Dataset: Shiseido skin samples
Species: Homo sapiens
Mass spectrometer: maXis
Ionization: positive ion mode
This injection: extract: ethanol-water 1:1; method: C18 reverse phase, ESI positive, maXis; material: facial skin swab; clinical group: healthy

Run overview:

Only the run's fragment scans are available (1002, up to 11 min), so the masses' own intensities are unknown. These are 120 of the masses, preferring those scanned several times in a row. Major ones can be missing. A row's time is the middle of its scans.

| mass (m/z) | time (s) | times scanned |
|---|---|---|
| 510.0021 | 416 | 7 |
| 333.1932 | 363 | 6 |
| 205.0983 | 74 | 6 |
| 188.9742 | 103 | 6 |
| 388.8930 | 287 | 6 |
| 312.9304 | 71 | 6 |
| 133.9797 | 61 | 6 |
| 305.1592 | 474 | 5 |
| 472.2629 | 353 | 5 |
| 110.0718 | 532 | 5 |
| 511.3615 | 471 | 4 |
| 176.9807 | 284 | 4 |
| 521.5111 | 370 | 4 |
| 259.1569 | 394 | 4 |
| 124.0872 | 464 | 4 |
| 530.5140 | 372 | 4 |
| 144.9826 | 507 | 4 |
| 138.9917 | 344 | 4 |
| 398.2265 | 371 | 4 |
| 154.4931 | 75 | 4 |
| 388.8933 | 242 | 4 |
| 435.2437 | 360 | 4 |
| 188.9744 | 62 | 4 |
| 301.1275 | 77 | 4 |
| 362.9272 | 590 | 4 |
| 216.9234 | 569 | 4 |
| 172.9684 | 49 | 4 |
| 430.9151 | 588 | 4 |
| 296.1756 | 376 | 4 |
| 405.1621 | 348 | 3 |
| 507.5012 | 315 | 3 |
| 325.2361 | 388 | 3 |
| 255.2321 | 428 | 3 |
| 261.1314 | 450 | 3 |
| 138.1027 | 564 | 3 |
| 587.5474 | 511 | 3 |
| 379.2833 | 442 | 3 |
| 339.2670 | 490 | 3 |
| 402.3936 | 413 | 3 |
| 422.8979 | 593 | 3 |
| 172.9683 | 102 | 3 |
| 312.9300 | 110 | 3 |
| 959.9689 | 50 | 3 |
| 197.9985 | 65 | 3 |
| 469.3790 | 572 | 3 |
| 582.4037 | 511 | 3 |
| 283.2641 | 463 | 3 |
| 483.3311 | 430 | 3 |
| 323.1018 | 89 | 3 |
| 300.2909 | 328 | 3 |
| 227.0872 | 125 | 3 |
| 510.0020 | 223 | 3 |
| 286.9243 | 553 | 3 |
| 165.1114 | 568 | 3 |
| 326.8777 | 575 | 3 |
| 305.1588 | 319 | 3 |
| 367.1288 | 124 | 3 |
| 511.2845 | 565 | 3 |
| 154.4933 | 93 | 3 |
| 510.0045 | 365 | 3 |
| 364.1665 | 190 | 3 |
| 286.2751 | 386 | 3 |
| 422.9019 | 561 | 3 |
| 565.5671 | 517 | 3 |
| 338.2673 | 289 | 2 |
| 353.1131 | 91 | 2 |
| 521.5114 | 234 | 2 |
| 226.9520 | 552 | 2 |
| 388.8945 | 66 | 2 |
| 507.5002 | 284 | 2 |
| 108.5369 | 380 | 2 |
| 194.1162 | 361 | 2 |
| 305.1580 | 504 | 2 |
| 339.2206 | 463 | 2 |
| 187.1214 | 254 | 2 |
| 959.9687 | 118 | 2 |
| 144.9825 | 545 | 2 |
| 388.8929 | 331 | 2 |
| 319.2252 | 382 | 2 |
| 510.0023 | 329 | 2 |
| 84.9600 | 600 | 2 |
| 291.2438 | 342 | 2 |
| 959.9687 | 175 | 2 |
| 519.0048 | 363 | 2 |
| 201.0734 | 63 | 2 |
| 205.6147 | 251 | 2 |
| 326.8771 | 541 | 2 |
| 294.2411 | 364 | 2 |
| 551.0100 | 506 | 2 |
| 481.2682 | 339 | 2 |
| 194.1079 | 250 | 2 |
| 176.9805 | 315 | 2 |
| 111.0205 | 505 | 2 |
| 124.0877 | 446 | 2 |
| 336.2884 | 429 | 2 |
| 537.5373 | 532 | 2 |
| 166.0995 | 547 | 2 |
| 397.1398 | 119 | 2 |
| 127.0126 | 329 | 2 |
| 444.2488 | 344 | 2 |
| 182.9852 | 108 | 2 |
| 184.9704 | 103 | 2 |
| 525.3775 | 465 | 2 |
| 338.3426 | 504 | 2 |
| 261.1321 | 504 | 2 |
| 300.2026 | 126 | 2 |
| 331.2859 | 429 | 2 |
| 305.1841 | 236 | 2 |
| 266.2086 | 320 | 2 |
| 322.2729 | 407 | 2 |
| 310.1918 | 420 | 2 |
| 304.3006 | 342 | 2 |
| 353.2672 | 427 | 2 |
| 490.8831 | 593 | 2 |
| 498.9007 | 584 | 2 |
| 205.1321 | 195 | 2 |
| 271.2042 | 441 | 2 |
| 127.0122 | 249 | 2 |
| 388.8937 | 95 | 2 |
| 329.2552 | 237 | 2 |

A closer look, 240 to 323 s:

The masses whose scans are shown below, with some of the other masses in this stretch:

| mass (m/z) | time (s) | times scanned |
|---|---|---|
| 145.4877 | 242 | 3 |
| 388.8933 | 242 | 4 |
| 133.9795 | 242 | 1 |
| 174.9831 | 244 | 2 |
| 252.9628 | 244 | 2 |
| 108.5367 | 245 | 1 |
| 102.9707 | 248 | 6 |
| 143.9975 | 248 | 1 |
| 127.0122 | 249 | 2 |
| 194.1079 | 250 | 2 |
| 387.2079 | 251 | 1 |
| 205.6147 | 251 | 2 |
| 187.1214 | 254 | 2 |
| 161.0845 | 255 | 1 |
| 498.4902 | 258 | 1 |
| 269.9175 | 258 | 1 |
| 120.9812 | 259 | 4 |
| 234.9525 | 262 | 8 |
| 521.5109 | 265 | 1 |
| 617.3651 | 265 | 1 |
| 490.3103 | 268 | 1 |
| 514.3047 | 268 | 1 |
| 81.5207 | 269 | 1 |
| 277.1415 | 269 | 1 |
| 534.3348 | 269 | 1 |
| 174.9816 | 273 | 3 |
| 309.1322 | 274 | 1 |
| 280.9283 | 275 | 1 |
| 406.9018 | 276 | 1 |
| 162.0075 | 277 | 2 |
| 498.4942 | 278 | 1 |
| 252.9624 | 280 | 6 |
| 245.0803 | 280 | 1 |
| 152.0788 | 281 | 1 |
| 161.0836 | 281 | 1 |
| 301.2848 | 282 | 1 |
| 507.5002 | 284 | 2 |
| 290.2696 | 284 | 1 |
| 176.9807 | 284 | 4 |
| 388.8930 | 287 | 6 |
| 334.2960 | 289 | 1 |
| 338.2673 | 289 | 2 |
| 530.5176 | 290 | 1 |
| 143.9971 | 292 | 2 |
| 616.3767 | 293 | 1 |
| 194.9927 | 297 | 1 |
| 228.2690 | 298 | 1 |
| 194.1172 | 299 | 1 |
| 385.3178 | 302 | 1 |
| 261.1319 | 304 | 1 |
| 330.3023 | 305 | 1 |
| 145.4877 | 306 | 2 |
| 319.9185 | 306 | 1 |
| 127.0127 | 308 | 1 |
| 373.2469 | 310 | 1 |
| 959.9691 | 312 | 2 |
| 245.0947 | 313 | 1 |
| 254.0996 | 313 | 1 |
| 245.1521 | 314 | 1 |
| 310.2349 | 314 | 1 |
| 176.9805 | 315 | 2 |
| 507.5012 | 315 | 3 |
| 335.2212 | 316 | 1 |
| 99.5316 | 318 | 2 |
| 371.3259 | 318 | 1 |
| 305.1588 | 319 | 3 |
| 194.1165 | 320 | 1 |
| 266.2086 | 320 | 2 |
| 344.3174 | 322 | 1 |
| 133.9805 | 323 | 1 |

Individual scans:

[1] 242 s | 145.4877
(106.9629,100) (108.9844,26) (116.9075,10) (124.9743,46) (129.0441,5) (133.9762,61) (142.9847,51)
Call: Reads as inorganic or metal-containing ion.

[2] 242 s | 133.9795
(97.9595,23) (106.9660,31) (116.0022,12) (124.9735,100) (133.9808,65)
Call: Reads as inorganic or metal-containing ion. This scan alone may not settle the call.

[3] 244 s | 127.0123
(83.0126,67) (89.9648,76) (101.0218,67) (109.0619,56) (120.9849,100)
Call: Reads as inorganic or metal-containing ion. This scan alone may not settle the call.

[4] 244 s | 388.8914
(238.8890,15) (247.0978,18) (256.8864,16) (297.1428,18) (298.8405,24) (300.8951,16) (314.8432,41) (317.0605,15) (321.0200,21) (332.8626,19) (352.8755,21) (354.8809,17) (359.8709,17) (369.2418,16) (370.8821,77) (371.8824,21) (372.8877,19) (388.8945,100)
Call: Neutral losses: H2O to 370.8821.

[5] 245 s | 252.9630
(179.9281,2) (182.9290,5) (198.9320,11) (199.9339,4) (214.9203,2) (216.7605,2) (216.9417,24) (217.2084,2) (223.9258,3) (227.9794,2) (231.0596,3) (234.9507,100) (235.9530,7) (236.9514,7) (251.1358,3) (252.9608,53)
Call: Reads as inorganic or metal-containing ion.

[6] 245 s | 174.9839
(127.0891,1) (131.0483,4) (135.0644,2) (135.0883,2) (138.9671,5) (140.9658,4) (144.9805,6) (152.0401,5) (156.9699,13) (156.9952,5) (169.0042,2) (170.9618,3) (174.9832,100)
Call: Reads as inorganic or metal-containing ion. This scan alone may not settle the call.

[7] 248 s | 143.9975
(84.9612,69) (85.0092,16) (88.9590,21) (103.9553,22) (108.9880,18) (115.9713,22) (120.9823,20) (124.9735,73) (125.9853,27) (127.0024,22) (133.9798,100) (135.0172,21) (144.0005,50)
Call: Reads as inorganic or metal-containing ion.

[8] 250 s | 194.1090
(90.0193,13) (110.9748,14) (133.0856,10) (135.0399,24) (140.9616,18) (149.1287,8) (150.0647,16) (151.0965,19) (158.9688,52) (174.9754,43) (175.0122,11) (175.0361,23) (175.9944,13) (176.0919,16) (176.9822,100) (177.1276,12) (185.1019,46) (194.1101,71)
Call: Reads as inorganic or metal-containing ion. This scan alone may not settle the call.

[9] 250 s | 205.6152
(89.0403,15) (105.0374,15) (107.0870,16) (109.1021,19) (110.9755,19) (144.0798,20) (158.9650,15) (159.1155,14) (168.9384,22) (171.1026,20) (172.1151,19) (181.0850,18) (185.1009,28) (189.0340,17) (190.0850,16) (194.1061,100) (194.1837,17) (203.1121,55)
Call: No confident match or formula.

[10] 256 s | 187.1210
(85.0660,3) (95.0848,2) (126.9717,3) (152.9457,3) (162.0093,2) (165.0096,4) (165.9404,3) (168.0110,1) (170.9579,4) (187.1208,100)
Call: Tentative composition C10H16N2Na+. This ion alone may not settle the call.

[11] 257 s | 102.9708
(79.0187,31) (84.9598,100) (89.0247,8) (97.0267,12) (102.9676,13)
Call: Reads as inorganic or metal-containing ion. This scan alone may not settle the call.

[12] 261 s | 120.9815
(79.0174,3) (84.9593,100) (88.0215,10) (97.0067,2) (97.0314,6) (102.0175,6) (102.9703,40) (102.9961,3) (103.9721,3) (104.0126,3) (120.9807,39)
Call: Reads as inorganic or metal-containing ion. This scan alone may not settle the call.

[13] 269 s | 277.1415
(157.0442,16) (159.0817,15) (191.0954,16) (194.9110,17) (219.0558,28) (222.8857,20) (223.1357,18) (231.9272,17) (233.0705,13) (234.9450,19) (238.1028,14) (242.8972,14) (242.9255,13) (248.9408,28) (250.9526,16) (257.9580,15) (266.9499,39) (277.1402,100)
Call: Composition C14H22NaO4+; not identified further. This ion alone may not settle the call. Some main peaks are unassigned, so the spectrum may be mixed.

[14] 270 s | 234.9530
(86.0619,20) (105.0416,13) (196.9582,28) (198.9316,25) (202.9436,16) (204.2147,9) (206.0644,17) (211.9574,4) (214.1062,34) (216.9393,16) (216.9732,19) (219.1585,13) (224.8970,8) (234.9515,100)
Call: Neutral losses: 2 H2O to 198.9316.

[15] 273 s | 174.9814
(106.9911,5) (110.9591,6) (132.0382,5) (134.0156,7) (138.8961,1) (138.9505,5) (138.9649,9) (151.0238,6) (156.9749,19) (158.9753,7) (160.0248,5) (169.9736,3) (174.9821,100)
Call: Reads as inorganic or metal-containing ion. This scan alone may not settle the call.

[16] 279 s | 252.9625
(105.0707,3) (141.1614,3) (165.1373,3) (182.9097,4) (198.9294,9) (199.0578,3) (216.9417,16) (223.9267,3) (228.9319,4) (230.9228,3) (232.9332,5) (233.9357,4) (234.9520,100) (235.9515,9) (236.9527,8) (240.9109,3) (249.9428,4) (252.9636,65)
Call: Reads as inorganic or metal-containing ion.

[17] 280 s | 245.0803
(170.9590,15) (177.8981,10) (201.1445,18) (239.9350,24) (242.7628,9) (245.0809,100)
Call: Composition C12H14NaO4+; not identified further. This ion alone may not settle the call.

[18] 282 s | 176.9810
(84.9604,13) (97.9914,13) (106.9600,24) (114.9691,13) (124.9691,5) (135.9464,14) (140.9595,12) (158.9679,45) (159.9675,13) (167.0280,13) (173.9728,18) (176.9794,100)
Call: Reads as inorganic or metal-containing ion. This scan alone may not settle the call.

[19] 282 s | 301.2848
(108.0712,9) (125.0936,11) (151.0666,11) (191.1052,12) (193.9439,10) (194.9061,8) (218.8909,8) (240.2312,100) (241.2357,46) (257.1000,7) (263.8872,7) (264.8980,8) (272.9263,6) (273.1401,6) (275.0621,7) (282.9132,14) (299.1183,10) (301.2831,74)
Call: Composition C17H37N2O2+; not identified further. This scan alone may not settle the call.

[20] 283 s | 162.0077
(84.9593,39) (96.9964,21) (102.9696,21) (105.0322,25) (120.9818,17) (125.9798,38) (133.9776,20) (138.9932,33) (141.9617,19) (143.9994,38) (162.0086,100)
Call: Reads as inorganic or metal-containing ion. This scan alone may not settle the call.

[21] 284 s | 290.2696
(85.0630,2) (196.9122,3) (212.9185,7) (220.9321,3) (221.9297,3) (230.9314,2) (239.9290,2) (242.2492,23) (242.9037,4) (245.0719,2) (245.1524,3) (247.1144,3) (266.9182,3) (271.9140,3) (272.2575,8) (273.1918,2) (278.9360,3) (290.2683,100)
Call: Tentative composition C16H36NO3+.

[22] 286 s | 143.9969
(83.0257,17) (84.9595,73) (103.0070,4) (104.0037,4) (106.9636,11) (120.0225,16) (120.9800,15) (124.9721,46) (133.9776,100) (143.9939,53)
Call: Reads as inorganic or metal-containing ion.

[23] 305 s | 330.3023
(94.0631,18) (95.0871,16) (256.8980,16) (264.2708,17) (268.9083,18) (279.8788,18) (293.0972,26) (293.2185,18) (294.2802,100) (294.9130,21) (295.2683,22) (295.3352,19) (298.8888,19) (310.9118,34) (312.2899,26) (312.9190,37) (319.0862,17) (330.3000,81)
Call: Tentative composition C19H40NO3+.

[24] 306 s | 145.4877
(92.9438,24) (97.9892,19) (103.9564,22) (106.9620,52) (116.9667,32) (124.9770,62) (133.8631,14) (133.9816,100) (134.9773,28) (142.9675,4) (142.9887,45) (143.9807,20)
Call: Reads as inorganic or metal-containing ion.

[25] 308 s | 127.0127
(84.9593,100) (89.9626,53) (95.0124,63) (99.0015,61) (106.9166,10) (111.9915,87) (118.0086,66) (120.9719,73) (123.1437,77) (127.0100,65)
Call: Reads as inorganic or metal-containing ion. This scan alone may not settle the call.

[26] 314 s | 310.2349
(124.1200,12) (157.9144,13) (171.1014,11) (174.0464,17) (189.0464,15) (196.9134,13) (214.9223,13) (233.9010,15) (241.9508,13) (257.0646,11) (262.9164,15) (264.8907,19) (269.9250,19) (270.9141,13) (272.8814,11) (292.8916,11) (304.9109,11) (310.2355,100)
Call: Composition C16H33NNaO3+; not identified further. This ion alone may not settle the call. Some main peaks are unassigned, so the spectrum may be mixed.

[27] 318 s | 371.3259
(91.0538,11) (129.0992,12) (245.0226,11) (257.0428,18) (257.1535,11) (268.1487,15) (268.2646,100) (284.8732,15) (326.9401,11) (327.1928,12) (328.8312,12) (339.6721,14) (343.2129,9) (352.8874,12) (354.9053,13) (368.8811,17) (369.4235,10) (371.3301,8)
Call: Composition C21H43N2O3+; not identified further. This scan alone may not settle the call. Some main peaks are unassigned, so the spectrum may be mixed.

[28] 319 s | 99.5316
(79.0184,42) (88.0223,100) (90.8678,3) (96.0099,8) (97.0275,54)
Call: No confident match or formula.

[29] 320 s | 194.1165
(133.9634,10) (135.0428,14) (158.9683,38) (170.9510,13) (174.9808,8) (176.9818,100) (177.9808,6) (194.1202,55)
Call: Tentative composition C11H16NO2+. This scan alone may not settle the call. Some main peaks are unassigned, so the spectrum may be mixed.

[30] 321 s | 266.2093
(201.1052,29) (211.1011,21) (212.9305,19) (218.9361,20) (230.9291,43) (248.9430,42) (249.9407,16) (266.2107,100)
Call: Composition C14H29NNaO2+; not identified further. This ion alone may not settle the call. Some main peaks are unassigned, so the spectrum may be mixed.

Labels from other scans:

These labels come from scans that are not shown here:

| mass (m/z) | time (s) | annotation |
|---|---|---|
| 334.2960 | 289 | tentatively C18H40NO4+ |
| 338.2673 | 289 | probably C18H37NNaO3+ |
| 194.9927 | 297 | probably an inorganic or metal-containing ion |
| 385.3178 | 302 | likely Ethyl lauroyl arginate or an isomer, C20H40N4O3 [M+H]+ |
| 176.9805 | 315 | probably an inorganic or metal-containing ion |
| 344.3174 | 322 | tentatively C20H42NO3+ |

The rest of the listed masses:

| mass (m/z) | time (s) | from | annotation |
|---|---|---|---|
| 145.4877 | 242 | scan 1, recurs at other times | probably an inorganic or metal-containing ion (perhaps background, or a peak's tail) |
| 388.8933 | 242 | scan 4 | not assigned |
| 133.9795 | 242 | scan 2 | probably an inorganic or metal-containing ion |
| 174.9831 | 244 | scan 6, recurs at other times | probably an inorganic or metal-containing ion (perhaps background, or a peak's tail) |
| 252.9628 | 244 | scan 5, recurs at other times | probably an inorganic or metal-containing ion (perhaps background, or a peak's tail) |
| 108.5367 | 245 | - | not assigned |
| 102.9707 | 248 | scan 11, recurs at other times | probably an inorganic or metal-containing ion (perhaps background, or a peak's tail) |
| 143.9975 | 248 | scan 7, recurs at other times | probably an inorganic or metal-containing ion (perhaps background, or a peak's tail) |
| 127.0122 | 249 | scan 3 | probably an inorganic or metal-containing ion |
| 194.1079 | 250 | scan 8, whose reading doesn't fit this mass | not assigned |
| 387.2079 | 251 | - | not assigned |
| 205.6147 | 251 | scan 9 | not assigned |
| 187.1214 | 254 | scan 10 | tentatively C10H16N2Na+ |
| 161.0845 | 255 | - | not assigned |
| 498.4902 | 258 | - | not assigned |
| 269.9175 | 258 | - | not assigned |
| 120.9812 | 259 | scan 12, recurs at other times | probably an inorganic or metal-containing ion (perhaps background, or a peak's tail) |
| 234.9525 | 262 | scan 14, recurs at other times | not assigned (perhaps background, or a peak's tail) |
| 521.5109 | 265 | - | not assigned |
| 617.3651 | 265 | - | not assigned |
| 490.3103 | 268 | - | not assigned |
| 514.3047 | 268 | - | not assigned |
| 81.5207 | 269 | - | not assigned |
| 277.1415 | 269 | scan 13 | probably C14H22NaO4+ (the spectrum may be mixed) |
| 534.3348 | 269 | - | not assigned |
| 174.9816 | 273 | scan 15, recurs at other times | probably an inorganic or metal-containing ion (perhaps background, or a peak's tail) |
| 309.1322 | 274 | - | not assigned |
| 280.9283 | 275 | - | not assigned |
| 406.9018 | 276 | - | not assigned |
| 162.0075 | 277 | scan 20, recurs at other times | probably an inorganic or metal-containing ion (perhaps background, or a peak's tail) |
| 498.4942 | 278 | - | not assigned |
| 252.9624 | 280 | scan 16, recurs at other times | probably an inorganic or metal-containing ion (perhaps background, or a peak's tail) |
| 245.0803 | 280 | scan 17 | probably C12H14NaO4+ |
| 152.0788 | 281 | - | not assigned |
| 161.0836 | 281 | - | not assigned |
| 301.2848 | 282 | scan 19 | probably C17H37N2O2+ |
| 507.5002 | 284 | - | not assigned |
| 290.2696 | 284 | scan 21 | tentatively C16H36NO3+ |
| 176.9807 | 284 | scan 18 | probably an inorganic or metal-containing ion |
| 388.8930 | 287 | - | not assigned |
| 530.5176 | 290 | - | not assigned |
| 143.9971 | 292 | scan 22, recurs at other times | probably an inorganic or metal-containing ion (perhaps background, or a peak's tail) |
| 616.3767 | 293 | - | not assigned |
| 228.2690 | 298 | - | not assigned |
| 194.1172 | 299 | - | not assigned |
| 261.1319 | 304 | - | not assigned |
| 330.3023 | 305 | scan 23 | tentatively C19H40NO3+ |
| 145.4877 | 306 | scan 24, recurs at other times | probably an inorganic or metal-containing ion (perhaps background, or a peak's tail) |
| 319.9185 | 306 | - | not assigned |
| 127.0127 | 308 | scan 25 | probably an inorganic or metal-containing ion |
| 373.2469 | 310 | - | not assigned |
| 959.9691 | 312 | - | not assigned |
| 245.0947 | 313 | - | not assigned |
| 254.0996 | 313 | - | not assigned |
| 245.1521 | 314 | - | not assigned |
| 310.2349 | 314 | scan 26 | probably C16H33NNaO3+ (the spectrum may be mixed) |
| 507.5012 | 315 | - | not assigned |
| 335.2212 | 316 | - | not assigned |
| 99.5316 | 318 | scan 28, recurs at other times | not assigned (perhaps background, or a peak's tail) |
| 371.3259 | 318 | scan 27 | probably C21H43N2O3+ (the spectrum may be mixed) |
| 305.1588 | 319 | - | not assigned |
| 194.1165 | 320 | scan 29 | tentatively C11H16NO2+ (the spectrum may be mixed) |
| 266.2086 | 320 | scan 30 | probably C14H29NNaO2+ (the spectrum may be mixed) |
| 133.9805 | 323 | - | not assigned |